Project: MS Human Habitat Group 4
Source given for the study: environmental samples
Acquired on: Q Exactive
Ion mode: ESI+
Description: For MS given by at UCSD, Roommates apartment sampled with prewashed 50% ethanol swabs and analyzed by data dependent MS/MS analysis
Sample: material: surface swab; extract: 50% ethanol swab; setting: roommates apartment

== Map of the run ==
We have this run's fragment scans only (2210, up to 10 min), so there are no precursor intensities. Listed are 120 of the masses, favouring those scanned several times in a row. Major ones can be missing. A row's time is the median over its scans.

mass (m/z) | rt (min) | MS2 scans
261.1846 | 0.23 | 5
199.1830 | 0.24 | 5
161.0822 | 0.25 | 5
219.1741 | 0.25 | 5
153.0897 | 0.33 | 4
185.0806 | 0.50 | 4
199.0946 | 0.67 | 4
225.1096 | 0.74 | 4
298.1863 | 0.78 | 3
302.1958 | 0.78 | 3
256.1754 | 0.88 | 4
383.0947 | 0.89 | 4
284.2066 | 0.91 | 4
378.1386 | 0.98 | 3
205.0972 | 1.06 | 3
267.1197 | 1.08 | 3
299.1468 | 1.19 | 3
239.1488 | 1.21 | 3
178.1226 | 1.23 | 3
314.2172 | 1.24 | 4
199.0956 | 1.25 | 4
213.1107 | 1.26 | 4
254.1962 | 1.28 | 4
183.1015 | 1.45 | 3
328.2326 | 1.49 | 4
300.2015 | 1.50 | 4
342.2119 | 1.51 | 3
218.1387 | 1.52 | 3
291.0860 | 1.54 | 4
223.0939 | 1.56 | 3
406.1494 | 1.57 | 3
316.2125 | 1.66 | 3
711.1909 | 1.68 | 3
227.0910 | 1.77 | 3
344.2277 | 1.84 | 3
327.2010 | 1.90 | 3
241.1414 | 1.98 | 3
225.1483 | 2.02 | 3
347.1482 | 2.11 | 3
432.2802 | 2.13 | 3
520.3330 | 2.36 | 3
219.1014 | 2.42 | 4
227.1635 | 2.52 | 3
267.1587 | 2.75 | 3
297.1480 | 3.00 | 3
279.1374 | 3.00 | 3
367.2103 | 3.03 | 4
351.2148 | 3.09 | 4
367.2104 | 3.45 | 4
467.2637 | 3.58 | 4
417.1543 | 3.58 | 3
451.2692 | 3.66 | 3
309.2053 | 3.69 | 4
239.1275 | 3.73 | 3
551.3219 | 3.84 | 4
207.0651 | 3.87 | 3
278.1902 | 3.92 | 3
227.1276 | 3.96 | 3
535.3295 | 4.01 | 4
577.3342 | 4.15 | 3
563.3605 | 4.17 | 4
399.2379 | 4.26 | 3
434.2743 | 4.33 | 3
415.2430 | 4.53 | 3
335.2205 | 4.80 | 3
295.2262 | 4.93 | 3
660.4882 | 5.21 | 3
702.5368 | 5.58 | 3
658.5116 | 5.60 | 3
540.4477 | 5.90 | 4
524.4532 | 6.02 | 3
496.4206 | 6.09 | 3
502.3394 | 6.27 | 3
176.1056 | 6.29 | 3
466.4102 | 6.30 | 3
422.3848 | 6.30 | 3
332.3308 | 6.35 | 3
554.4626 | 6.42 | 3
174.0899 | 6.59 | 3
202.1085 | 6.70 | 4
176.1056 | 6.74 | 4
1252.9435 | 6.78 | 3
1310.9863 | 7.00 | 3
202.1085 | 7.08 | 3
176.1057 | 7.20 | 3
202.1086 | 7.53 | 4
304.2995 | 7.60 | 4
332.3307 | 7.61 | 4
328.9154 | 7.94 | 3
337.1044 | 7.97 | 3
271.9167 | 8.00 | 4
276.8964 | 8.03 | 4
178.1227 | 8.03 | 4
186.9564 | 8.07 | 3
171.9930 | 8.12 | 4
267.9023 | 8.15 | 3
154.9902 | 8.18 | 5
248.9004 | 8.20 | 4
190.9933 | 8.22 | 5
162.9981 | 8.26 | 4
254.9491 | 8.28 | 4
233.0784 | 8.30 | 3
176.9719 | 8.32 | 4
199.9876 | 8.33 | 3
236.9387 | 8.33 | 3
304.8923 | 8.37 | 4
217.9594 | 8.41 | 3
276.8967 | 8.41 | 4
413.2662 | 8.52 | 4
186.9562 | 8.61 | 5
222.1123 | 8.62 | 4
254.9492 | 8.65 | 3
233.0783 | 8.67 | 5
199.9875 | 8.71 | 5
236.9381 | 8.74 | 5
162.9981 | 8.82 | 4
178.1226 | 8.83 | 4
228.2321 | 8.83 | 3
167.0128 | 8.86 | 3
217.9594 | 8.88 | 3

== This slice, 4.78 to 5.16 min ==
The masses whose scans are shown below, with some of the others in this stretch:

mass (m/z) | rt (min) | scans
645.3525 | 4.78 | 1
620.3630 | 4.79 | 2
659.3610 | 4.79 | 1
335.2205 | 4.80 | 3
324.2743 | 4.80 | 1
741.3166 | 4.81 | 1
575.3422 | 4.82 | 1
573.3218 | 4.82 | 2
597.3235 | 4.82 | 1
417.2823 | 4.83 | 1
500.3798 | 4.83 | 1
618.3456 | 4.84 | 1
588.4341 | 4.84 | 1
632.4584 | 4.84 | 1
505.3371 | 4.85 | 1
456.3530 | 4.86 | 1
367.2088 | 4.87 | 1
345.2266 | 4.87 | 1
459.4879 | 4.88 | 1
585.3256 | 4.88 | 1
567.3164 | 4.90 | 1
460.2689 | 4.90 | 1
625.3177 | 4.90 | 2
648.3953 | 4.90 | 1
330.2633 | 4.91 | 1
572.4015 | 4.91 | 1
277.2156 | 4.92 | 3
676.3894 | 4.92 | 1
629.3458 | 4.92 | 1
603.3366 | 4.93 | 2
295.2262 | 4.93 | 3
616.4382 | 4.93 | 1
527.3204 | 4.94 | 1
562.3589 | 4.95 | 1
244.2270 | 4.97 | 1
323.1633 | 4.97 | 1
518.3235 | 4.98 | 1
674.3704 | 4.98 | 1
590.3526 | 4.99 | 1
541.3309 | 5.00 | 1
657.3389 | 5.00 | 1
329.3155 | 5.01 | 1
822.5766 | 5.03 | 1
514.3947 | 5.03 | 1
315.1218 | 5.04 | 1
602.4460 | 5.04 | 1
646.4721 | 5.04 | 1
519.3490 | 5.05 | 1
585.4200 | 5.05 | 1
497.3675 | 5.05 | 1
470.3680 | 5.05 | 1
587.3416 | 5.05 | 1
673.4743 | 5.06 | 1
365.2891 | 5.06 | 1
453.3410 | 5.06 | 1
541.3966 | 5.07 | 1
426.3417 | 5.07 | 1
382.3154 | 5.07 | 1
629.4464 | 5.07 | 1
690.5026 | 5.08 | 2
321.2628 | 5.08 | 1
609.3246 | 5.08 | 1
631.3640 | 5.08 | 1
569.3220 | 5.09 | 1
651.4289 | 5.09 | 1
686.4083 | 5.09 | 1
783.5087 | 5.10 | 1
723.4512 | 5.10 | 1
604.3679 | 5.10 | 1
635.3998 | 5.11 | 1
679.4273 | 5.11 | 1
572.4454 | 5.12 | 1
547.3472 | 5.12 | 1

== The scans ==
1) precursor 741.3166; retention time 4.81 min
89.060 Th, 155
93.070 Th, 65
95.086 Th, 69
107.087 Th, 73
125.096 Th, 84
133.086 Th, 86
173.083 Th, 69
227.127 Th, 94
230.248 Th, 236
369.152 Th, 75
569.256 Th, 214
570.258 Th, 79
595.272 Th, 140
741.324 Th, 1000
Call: Small ions: 125.096 C8H13O+, 95.086 C7H11+, 93.070 C7H9+, 89.060 C4H9O2+. Often a marker: 89.060 (polyethylene glycol unit); isomers are possible. No formula scored well. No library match.

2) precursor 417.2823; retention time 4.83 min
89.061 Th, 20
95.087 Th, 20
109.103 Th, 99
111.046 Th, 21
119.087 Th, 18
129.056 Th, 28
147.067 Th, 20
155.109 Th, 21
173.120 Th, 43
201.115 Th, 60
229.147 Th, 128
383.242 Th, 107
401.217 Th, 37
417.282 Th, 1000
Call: The ion is C20H42NaO7+. This ion alone may not settle the call.

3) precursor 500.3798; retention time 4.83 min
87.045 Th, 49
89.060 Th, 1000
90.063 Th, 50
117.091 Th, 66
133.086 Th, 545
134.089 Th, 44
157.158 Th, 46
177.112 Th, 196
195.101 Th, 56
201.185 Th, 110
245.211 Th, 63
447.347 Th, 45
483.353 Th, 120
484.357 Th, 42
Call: Ion C24H54NO9+, likely [M+NH4]+ of C24H50O9; structure open. Class: Organooxygen compounds.
Assigned peaks: m/z 87.045 C4H7O2+; m/z 89.060 C4H9O2+; m/z 117.091 C6H13O2+; m/z 157.158 C10H21O+; m/z 177.112 C8H17O4+; m/z 195.101 C11H15O3+; m/z 201.185 C12H25O2+; m/z 245.211 C14H29O3+; m/z 483.353 C24H51O9+ (NH3 lost)
Candidates for C24H50O9 [M+NH4]+, with the chance of each: CCCCCCCCOCCOCCOCCOCCOCCOCCOCCOCCO, p=37%; other, p=63%

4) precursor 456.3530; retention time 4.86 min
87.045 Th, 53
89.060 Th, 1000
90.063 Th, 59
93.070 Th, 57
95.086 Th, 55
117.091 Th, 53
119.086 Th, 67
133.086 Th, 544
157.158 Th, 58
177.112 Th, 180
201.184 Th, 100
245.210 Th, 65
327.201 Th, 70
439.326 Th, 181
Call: Ion C22H50NO8+, likely [M+NH4]+ of C22H46O8; structure open. Class: Organooxygen compounds.
Assigned peaks: m/z 87.045 C4H7O2+; m/z 89.060 C4H9O2+; m/z 93.070 C7H9+; m/z 95.086 C7H11+; m/z 117.091 C6H13O2+; m/z 119.086 C9H11+; m/z 157.158 C10H21O+; m/z 177.112 C8H17O4+; m/z 201.184 C12H25O2+; m/z 245.210 C14H29O3+; m/z 327.201 C14H31O8+; m/z 439.326 C22H47O8+ (NH3 lost)
Candidates for C22H46O8 [M+NH4]+, with the chance of each: CCCCCCCCOCCOCCOCCOCCOCCOCCOCCO, p=50%; CCCCC(CC)COCCOCCOCCOCCOCCOCCOCCO, p=7%; other, p=43%

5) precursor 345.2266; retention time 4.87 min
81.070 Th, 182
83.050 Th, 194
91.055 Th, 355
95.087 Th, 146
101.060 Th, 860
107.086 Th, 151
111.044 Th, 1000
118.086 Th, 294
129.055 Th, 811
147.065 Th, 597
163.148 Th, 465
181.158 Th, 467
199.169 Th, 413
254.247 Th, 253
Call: Ion C18H33O6+, likely [M+H]+ of C18H32O6; structure open.
Assigned peaks: m/z 81.070 C6H9+; m/z 83.050 C5H7O+; m/z 91.055 C7H7+; m/z 101.060 C5H9O2+; m/z 107.086 C8H11+; m/z 111.044 C6H7O2+; m/z 129.055 C6H9O3+; m/z 147.065 C6H11O4+; m/z 163.148 C12H19+; m/z 181.158 C12H21O+; m/z 199.169 C12H23O2+
Candidates for C18H32O6 [M+H]+, with the chance of each: O=C(O)CCCCCCCCCCCOC(=O)CCCCC(=O)O (in silico), p=12%; other, p=88%

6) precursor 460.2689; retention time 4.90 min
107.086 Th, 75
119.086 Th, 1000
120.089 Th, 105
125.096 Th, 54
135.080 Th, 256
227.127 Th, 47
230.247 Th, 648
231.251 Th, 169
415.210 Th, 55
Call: Level 4: C25H35N5O2 | [M+Na]+.
Assigned peaks: m/z 107.086 C8H11+; m/z 119.086 C9H11+; m/z 125.096 C8H13O+; m/z 135.080 C9H11O+; m/z 227.127 C11H16N4Na+; m/z 415.210 C23H28N4NaO2+ (C2H7N lost)

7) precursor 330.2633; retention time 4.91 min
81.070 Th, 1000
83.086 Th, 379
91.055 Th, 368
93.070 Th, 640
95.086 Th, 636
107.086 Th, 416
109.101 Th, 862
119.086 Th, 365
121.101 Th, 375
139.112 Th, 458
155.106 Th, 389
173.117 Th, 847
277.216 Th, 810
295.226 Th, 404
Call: The ion is C18H36NO4+.
Assigned peaks: m/z 81.070 C6H9+; m/z 83.086 C6H11+; m/z 91.055 C7H7+; m/z 93.070 C7H9+; m/z 95.086 C7H11+; m/z 107.086 C8H11+; m/z 109.101 C8H13+; m/z 119.086 C9H11+; m/z 121.101 C9H13+; m/z 139.112 C9H15O+; m/z 155.106 C9H15O2+; m/z 173.117 C9H17O3+; m/z 277.216 C18H29O2+ (2 H2O + NH3 lost); m/z 295.226 C18H31O3+ (H2O + NH3 lost)

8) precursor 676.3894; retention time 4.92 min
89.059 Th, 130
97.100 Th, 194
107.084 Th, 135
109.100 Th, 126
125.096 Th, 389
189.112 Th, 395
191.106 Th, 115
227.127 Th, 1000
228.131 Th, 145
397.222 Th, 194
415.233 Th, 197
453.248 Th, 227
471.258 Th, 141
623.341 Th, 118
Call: Small ions: 125.096 C8H13O+. Ranked ion formulas (unconfirmed): C33H58NO13+, score 0.36. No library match.

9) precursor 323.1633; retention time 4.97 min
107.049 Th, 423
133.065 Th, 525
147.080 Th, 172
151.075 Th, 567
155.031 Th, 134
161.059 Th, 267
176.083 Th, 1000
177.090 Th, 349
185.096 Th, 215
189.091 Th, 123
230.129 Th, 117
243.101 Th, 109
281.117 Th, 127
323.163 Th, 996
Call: Level 4: C21H23O3+.
Assigned peaks: m/z 107.049 C7H7O+; m/z 133.065 C9H9O+; m/z 147.080 C10H11O+; m/z 151.075 C9H11O2+; m/z 161.059 C10H9O2+; m/z 176.083 C11H12O2+•; m/z 177.090 C11H13O2+; m/z 185.096 C13H13O+; m/z 189.091 C12H13O2+; m/z 230.129 C15H18O2+•; m/z 243.101 C15H15O3+ (C6H8 lost); m/z 281.117 C18H17O3+ (C3H6 lost); m/z 323.163 precursor

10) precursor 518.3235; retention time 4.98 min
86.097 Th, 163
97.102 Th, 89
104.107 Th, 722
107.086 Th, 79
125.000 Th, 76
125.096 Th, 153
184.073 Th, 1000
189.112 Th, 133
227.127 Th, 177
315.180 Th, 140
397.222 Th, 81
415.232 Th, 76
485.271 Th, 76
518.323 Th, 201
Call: Lipid: LPC 18:3 (C26H48NO7P, [M+H]+). The chain is known only by its carbons and double bonds.
Assigned peaks: m/z 86.097 C5H12N+; m/z 97.102 C7H13+; m/z 104.107 C5H14NO+; m/z 107.086 C8H11+; m/z 125.000 C2H6O4P+; m/z 125.096 C8H13O+; m/z 184.073 C5H15NO4P+; m/z 189.112 C9H17O4+; m/z 227.127 C12H19O4+; m/z 518.323 precursor

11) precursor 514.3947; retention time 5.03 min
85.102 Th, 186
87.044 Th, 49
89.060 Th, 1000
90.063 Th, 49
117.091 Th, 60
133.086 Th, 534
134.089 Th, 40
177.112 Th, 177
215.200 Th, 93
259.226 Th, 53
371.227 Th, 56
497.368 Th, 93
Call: [M+NH4]+ of C25H52O9; best candidate, uncertain: CCCCCCCCCOCCOCCOCCOCCOCCOCCOCCOCCO. Class: Organooxygen compounds.
Assigned peaks: m/z 85.102 C6H13+; m/z 87.044 C4H7O2+; m/z 89.060 C4H9O2+; m/z 117.091 C6H13O2+; m/z 177.112 C8H17O4+; m/z 215.200 C13H27O2+; m/z 259.226 C15H31O3+; m/z 371.227 C16H35O9+; m/z 497.368 C25H53O9+ (NH3 lost)
Candidates for C25H52O9 [M+NH4]+, with the chance of each: CCCCCCCCCOCCOCCOCCOCCOCCOCCOCCOCCO, p=65%; other, p=35%

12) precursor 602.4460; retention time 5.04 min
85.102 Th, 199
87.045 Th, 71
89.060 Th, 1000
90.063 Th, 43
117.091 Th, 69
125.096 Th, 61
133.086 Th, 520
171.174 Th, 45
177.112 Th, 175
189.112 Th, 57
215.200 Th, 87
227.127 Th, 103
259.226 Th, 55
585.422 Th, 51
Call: Level 3: related to the [M+NH4]+ ion of Polidocanol, CCCCCCCCCCCCOCCOCCOCCOCCOCCOCCOCCOCCOCCO, with +O -CH2 (+1.9793 Da). Likely C29H60O11, observed as [M+NH4]+. The scaffold is a hypothesis.
Assigned peaks: m/z 85.102 C6H13+; m/z 87.045 C4H7O2+; m/z 89.060 C4H9O2+; m/z 117.091 C6H13O2+; m/z 171.174 C11H23O+; m/z 177.112 C8H17O4+; m/z 215.200 C13H27O2+; m/z 259.226 C15H31O3+; m/z 585.422 C29H61O11+ (NH3 lost)

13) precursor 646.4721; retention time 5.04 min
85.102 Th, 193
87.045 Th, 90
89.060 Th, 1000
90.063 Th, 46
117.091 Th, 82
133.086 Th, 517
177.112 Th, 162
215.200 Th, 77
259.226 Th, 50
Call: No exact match. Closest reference: Polidocanol, CCCCCCCCCCCCOCCOCCOCCOCCOCCOCCOCCOCCOCCO ([M+NH4]+ 600.4681), shifted by +46.0055 (+CH2O2). That gives C31H64O12 ([M+NH4]+). The link is tentative.
Assigned peaks: m/z 85.102 C6H13+; m/z 87.045 C4H7O2+; m/z 89.060 C4H9O2+; m/z 117.091 C6H13O2+; m/z 177.112 C8H17O4+; m/z 215.200 C13H27O2+; m/z 259.226 C15H31O3+

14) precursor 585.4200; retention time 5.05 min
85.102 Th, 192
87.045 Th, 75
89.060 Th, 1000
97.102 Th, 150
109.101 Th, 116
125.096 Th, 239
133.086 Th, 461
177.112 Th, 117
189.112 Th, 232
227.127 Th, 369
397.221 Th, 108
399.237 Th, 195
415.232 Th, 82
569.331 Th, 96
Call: Comes out with scan 12, and the two masses fit one molecule, C29H60O11, as [M+NH4]+ there and [M+H]+ here. The ion is then C29H61O11+.
Assigned peaks: m/z 85.102 C6H13+; m/z 87.045 C4H7O2+; m/z 89.060 C4H9O2+; m/z 97.102 C7H13+; m/z 109.101 C8H13+; m/z 125.096 C8H13O+; m/z 177.112 C8H17O4+; m/z 189.112 C9H17O4+; m/z 227.127 C12H19O4+
Candidates for C29H60O11 [M+H]+, with the chance of each: CCCCCCCCCOCCOCCOCCOCCOCCOCCOCCOCCOCCOCCO, p=34%; other, p=66%

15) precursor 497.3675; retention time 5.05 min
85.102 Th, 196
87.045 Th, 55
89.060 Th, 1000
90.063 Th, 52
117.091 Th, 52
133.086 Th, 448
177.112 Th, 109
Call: Appears at about the same time as scan 11, and the two masses fit one molecule, C25H52O9, as [M+NH4]+ there and [M+H]+ here. So this ion is probably C25H53O9+.
Assigned peaks: m/z 85.102 C6H13+; m/z 87.045 C4H7O2+; m/z 89.060 C4H9O2+; m/z 117.091 C6H13O2+; m/z 177.112 C8H17O4+

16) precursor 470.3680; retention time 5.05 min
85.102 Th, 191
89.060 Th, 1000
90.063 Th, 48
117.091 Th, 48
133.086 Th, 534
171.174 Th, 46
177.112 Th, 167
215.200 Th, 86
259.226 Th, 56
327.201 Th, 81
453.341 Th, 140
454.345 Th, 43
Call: [M+NH4]+ of C23H48O8; best candidate, uncertain: CCCCCCCCCOCCOCCOCCOCCOCCOCCOCCO. Class: Organooxygen compounds.
Assigned peaks: m/z 85.102 C6H13+; m/z 89.060 C4H9O2+; m/z 117.091 C6H13O2+; m/z 171.174 C11H23O+; m/z 177.112 C8H17O4+; m/z 215.200 C13H27O2+; m/z 327.201 C14H31O8+; m/z 453.341 C23H49O8+ (NH3 lost)
Candidates for C23H48O8 [M+NH4]+, with the chance of each: CCCCCCCCCOCCOCCOCCOCCOCCOCCOCCO, p=62%; other, p=38%

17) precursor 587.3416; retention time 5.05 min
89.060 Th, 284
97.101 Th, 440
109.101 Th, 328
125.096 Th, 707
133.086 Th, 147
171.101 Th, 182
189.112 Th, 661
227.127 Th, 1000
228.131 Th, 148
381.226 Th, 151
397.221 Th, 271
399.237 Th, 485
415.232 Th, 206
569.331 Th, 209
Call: Ion formula probably C30H51O11+.
Assigned peaks: m/z 89.060 C4H9O2+; m/z 97.101 C7H13+; m/z 109.101 C8H13+; m/z 125.096 C8H13O+; m/z 171.101 C9H15O3+; m/z 189.112 C9H17O4+; m/z 227.127 C12H19O4+; m/z 381.226 C21H33O6+; m/z 397.221 C21H33O7+; m/z 399.237 C21H35O7+; m/z 415.232 C21H35O8+; m/z 569.331 C30H49O10+ (H2O lost)

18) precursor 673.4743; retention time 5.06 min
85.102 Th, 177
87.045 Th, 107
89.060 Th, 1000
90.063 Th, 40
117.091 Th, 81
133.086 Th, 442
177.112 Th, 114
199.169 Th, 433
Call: Tentatively CCCCCCCCCOCCOCCOCCOCCOCCOCCOCCOCCOCCOCCOCCOCCO or a related isomer (C33H68O13, [M+H]+).
Assigned peaks: m/z 85.102 C6H13+; m/z 87.045 C4H7O2+; m/z 89.060 C4H9O2+; m/z 117.091 C6H13O2+; m/z 177.112 C8H17O4+; m/z 199.169 C12H23O2+
Candidates for C33H68O13 [M+H]+, with the chance of each: CCCCCCCCCOCCOCCOCCOCCOCCOCCOCCOCCOCCOCCOCCOCCO, p=41%; other, p=59%

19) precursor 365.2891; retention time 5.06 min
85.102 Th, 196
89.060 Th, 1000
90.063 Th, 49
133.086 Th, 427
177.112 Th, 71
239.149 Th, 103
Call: The ion is C19H41O6+. Class: Organooxygen compounds.
Assigned peaks: m/z 85.102 C6H13+; m/z 89.060 C4H9O2+; m/z 177.112 C8H17O4+; m/z 239.149 C10H23O6+

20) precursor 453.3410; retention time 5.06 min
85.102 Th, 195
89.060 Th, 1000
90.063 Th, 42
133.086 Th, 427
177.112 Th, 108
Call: Appears at about the same time as scan 16, and the two masses fit one molecule, C23H48O8, as [M+NH4]+ there and [M+H]+ here. [M+H]+ of C23H48O8; best candidate, uncertain: CCCCCCCCCOCCOCCOCCOCCOCCOCCOCCO. Class: Organooxygen compounds.
Assigned peaks: m/z 85.102 C6H13+; m/z 89.060 C4H9O2+; m/z 177.112 C8H17O4+
Candidates for C23H48O8 [M+H]+, with the chance of each: CCCCCCCCCOCCOCCOCCOCCOCCOCCOCCO, p=52%; CC(C)CCCCCCOCCOCCOCCOCCOCCOCCOCCO (in silico), p=3%; other, p=45%

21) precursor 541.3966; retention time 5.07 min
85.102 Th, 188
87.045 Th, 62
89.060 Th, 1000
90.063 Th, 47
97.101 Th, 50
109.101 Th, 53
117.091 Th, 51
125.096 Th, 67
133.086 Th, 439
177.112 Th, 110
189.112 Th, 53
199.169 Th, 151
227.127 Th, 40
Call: Ion formula probably C27H57O10+. This ion alone may not settle the call.
Assigned peaks: m/z 85.102 C6H13+; m/z 87.045 C4H7O2+; m/z 89.060 C4H9O2+; m/z 97.101 C7H13+; m/z 109.101 C8H13+; m/z 117.091 C6H13O2+; m/z 125.096 C8H13O+; m/z 177.112 C8H17O4+; m/z 189.112 C9H17O4+; m/z 199.169 C12H23O2+; m/z 227.127 C12H19O4+

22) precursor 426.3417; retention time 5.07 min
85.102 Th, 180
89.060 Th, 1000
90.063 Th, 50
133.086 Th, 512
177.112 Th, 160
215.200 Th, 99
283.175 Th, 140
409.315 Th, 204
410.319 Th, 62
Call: [M+NH4]+ of C21H44O7; best candidate, uncertain: CCCCCCCCCOCCOCCOCCOCCOCCOCCO. Class: Organooxygen compounds.
Assigned peaks: m/z 85.102 C6H13+; m/z 89.060 C4H9O2+; m/z 177.112 C8H17O4+; m/z 215.200 C13H27O2+; m/z 283.175 C12H27O7+; m/z 409.315 C21H45O7+ (NH3 lost)
Candidates for C21H44O7 [M+NH4]+, with the chance of each: CCCCCCCCCOCCOCCOCCOCCOCCOCCO, p=66%; other, p=34%

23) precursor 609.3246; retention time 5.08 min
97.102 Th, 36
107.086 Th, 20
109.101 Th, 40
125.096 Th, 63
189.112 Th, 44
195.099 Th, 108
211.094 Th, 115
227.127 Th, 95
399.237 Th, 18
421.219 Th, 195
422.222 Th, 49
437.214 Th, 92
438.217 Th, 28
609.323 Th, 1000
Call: Ion formula probably C30H50NaO11+.
Assigned peaks: m/z 97.102 C7H13+; m/z 107.086 C8H11+; m/z 109.101 C8H13+; m/z 125.096 C8H13O+; m/z 189.112 C9H17O4+; m/z 195.099 C9H16NaO3+; m/z 211.094 C9H16NaO4+; m/z 227.127 C12H19O4+; m/z 421.219 C21H34NaO7+; m/z 437.214 C21H34NaO8+; m/z 609.323 precursor

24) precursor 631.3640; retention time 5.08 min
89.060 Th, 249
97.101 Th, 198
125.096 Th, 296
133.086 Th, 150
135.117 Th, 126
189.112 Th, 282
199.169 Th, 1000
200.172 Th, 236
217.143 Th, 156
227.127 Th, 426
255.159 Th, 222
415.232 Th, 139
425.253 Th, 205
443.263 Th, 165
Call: Ion formula probably C32H55O12+.
Assigned peaks: m/z 89.060 C4H9O2+; m/z 97.101 C7H13+; m/z 125.096 C8H13O+; m/z 135.117 C10H15+; m/z 189.112 C9H17O4+; m/z 199.169 C12H23O2+; m/z 217.143 C11H21O4+; m/z 227.127 C12H19O4+; m/z 255.159 C14H23O4+; m/z 415.232 C21H35O8+; m/z 425.253 C23H37O7+; m/z 443.263 C23H39O8+

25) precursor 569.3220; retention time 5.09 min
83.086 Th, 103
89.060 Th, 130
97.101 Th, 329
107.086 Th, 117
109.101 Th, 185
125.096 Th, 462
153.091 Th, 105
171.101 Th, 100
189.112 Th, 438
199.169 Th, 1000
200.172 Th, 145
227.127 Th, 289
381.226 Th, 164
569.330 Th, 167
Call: Small ions: 125.096 C8H13O+, 109.101 C8H13+, 107.086 C8H11+, 97.101 C7H13+, 89.060 C4H9O2+, 83.086 C6H11+. Ranked ion formulas (unconfirmed): C32H45N2O7+, score 0.29; C30H50O8P+, score 0.16. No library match.

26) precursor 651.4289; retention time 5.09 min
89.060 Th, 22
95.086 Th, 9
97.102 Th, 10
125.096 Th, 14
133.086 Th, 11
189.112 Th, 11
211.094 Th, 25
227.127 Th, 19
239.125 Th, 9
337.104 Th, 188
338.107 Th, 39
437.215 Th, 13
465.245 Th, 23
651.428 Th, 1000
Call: Appears at about the same time as scan 13, and together they fit one molecule, C31H64O12, as [M+NH4]+ there and [M+Na]+ here. That would make the ion C31H64NaO12+.

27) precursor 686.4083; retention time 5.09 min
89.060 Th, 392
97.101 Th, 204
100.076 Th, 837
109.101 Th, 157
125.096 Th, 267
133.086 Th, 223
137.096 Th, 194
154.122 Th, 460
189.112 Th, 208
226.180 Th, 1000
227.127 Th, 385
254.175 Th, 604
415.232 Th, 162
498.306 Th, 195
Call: Ranked ion formulas (unconfirmed): C35H60NO12+, score 0.84. If right, neutral C35H59NO12, [M+H]+. Under C35H60NO12+: assigned product ions: 498.306 C26H44NO8+, 415.232 C21H35O8+, 254.175 C14H24NO3+, 227.127 C12H19O4+, 226.180 C13H24NO2+, 189.112 C9H17O4+, 154.122 C9H16NO+, 137.096 C9H13O+, 125.096 C8H13O+, 109.101 C8H13+, 100.076 C5H10NO+, 97.101 C7H13+, 89.060 C4H9O2+. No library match.

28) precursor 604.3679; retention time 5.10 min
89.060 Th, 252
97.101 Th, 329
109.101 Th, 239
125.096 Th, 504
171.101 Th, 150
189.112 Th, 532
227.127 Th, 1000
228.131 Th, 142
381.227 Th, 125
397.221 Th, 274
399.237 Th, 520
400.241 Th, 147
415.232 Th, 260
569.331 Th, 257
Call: Ion formula probably C30H54NO11+.
Assigned peaks: m/z 89.060 C4H9O2+; m/z 97.101 C7H13+; m/z 109.101 C8H13+; m/z 125.096 C8H13O+; m/z 171.101 C9H15O3+; m/z 189.112 C9H17O4+; m/z 227.127 C12H19O4+; m/z 381.227 C21H33O6+; m/z 397.221 C21H33O7+; m/z 399.237 C21H35O7+; m/z 415.232 C21H35O8+; m/z 569.331 C30H49O10+ (H2O + NH3 lost)

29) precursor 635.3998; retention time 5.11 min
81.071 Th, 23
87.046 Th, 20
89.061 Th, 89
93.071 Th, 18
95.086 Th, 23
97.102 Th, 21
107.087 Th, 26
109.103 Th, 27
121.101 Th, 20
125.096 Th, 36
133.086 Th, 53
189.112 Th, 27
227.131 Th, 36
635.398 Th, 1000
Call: Ion formula probably C30H60NaO12+. This ion alone may not settle the call.

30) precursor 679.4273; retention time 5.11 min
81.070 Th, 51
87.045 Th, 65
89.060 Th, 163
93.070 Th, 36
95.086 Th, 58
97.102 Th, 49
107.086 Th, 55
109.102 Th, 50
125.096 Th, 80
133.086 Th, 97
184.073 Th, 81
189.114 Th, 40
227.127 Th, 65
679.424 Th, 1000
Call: Small ions: 125.096 C8H13O+, 109.102 C8H13+, 107.086 C8H11+, 97.102 C7H13+, 95.086 C7H11+, 93.070 C7H9+, 89.060 C4H9O2+, 87.045 C4H7O2+, 81.070 C6H9+. Often a marker: 89.060 (polyethylene glycol unit); isomers are possible. No formula scored well. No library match.

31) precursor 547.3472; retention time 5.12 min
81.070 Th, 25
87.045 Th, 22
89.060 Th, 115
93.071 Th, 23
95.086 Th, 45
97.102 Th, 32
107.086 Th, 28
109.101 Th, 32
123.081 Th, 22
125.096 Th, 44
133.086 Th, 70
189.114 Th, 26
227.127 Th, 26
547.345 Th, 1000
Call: Ion formula probably C26H52NaO10+. This ion alone may not settle the call.
Assigned peaks: m/z 81.070 C6H9+; m/z 87.045 C4H7O2+; m/z 89.060 C4H9O2+; m/z 95.086 C7H11+; m/z 97.102 C7H13+; m/z 107.086 C8H11+; m/z 109.101 C8H13+; m/z 123.081 C8H11O+; m/z 125.096 C8H13O+; m/z 227.127 C12H19O4+; m/z 547.345 precursor

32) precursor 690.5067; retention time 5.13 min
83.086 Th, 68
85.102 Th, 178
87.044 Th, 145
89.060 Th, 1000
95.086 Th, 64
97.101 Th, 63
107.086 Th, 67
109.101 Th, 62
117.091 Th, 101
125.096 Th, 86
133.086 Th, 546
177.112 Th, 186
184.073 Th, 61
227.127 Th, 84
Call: Elutes with scan 18, and the two masses fit one molecule, C33H68O13, as [M+H]+ there and [M+NH4]+ here. Going by this scan only: Ranked ion formulas (unconfirmed): C37H73NO8P+, score 0.81. If right, neutral C37H72NO8P, [M+H]+. Under C37H73NO8P+: fragment formulas: 184.073 C5H15NO4P+, 125.096 C8H13O+, 117.091 C6H13O2+, 109.101 C8H13+, 107.086 C8H11+, 97.101 C7H13+, 95.086 C7H11+, 87.044 C4H7O2+, 85.102 C6H13+, 83.086 C6H11+. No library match.

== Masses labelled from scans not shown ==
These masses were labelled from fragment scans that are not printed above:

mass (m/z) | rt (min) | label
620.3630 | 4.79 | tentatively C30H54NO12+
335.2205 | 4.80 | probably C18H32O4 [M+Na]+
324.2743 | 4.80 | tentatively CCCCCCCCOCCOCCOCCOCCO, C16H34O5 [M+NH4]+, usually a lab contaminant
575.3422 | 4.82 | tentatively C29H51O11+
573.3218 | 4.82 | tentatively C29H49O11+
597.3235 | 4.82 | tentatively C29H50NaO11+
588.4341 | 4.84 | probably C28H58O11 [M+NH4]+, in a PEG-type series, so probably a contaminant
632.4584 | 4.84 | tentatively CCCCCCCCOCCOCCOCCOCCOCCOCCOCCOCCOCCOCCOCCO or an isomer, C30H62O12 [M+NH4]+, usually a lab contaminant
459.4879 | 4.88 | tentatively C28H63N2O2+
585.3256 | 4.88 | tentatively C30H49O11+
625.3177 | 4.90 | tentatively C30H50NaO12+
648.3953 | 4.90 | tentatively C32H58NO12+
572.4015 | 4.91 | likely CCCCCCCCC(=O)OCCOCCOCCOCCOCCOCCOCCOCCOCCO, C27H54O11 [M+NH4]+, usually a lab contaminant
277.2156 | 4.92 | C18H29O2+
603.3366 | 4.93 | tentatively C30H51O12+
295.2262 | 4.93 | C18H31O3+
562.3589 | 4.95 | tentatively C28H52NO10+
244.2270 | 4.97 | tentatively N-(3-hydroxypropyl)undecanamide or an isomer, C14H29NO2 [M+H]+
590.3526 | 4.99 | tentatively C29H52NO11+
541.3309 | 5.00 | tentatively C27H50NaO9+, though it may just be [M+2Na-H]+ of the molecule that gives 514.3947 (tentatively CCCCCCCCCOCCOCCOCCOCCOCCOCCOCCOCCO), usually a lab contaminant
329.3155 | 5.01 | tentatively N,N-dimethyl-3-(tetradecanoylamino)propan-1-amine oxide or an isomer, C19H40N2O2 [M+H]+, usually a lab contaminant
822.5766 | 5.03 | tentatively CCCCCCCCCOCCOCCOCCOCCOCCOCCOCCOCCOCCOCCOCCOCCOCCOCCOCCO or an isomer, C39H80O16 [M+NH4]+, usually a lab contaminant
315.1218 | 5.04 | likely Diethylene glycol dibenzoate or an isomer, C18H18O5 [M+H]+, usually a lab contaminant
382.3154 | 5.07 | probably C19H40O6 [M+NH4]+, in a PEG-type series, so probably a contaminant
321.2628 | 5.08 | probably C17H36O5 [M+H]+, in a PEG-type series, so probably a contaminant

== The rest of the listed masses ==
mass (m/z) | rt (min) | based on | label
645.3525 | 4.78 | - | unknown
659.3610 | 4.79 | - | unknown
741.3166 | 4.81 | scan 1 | unknown
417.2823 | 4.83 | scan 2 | probably C20H42NaO7+
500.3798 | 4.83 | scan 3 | probably C24H50O9 [M+NH4]+, in a PEG-type series, so probably a contaminant
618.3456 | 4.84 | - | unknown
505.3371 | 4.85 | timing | probably [M+Na]+ of the molecule that gives 500.3798 (C24H50O9), in a PEG-type series, so probably a contaminant
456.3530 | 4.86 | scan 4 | probably C22H46O8 [M+NH4]+, in a PEG-type series, so probably a contaminant
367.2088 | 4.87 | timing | probably [M+Na]+ of the molecule that gives 345.2266 (C18H32O6)
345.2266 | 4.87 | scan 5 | probably C18H32O6 [M+H]+
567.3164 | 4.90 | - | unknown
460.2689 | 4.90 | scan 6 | probably C25H35N5O2 [M+Na]+
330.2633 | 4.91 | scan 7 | C18H36NO4+
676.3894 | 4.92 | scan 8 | unknown
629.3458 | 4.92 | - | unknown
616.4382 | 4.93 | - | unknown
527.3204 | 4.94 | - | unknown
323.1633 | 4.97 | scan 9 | C21H23O3+
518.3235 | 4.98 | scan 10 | LPC 18:3, C26H48NO7P [M+H]+
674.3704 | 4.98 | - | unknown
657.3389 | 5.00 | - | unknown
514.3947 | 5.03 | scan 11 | tentatively CCCCCCCCCOCCOCCOCCOCCOCCOCCOCCOCCO, C25H52O9 [M+NH4]+, usually a lab contaminant
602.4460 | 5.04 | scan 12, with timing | probably [M+NH4]+ of the molecule that gives 585.4200 (C29H60O11)
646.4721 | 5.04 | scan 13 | probably C31H64O12 [M+NH4]+, in a PEG-type series, so probably a contaminant
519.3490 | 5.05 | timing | probably [M+Na]+ of the molecule that gives 514.3947 (tentatively CCCCCCCCCOCCOCCOCCOCCOCCOCCOCCOCCO), usually a lab contaminant
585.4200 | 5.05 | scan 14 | probably C29H60O11 [M+H]+
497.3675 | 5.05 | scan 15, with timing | probably [M+H]+ of the molecule that gives 514.3947 (tentatively CCCCCCCCCOCCOCCOCCOCCOCCOCCOCCOCCO), usually a lab contaminant
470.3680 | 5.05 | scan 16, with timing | probably [M+NH4]+ of the molecule that gives 453.3410 (tentatively CCCCCCCCCOCCOCCOCCOCCOCCOCCOCCO), usually a lab contaminant
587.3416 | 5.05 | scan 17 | tentatively C30H51O11+
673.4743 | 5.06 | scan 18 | tentatively CCCCCCCCCOCCOCCOCCOCCOCCOCCOCCOCCOCCOCCOCCOCCO or an isomer, C33H68O13 [M+H]+, usually a lab contaminant
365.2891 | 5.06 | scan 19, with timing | probably [M+H]+ of the molecule that gives 382.3154 (C19H40O6), in a PEG-type series, so probably a contaminant
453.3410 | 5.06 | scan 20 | tentatively CCCCCCCCCOCCOCCOCCOCCOCCOCCOCCO, C23H48O8 [M+H]+, usually a lab contaminant
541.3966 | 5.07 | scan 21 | tentatively C27H57O10+
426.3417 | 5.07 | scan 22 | tentatively CCCCCCCCCOCCOCCOCCOCCOCCOCCO, C21H44O7 [M+NH4]+, usually a lab contaminant
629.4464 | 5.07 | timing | probably [M+H]+ of the molecule that gives 646.4721 (C31H64O12), in a PEG-type series, so probably a contaminant
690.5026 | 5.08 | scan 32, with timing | probably [M+NH4]+ of the molecule that gives 673.4743 (C33H68O13), usually a lab contaminant
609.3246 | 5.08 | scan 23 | tentatively C30H50NaO11+
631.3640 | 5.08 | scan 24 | tentatively C32H55O12+
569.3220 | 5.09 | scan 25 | unknown
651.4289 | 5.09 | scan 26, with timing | probably [M+Na]+ of the molecule that gives 646.4721 (C31H64O12), in a PEG-type series, so probably a contaminant
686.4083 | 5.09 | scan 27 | unknown
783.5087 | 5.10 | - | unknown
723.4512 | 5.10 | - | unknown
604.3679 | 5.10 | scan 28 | tentatively C30H54NO11+
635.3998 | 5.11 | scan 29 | tentatively C30H60NaO12+
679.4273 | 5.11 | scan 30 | unknown
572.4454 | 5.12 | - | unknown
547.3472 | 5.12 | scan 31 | tentatively C26H52NaO10+

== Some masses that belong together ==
- At 4.83 min, 2 masses probably come from one molecule, C24H50O9, in a PEG-type series, so probably a contaminant: 500.3798 [M+NH4]+ and 505.3371 [M+Na]+.
- At 4.87 min, 2 masses probably come from one molecule, C18H32O6: 345.2266 [M+H]+ and 367.2088 [M+Na]+.
- At 5.03 min, 3 masses probably come from one molecule, tentatively CCCCCCCCCOCCOCCOCCOCCOCCOCCOCCOCCO (C25H52O9), usually a lab contaminant: 514.3947 [M+NH4]+, 497.3675 [M+H]+ and 519.3490 [M+Na]+.
- At 5.04 min, 3 masses probably come from one molecule, C31H64O12, in a PEG-type series, so probably a contaminant: 646.4721 [M+NH4]+, 629.4464 [M+H]+ and 651.4289 [M+Na]+.
- At 5.05 min, 2 masses probably come from one molecule, C29H60O11: 585.4200 [M+H]+ and 602.4460 [M+NH4]+.
- At 5.06 min, 2 masses probably come from one molecule, tentatively CCCCCCCCCOCCOCCOCCOCCOCCOCCOCCOCCOCCOCCOCCOCCO or an isomer (C33H68O13), usually a lab contaminant: 673.4743 [M+H]+ and 690.5026 [M+NH4]+.
- At 5.06 min, 2 masses probably come from one molecule, tentatively CCCCCCCCCOCCOCCOCCOCCOCCOCCOCCO (C23H48O8), usually a lab contaminant: 453.3410 [M+H]+ and 470.3680 [M+NH4]+.
- At 5.07 min, 2 masses probably come from one molecule, C19H40O6, in a PEG-type series, so probably a contaminant: 382.3154 [M+NH4]+ and 365.2891 [M+H]+.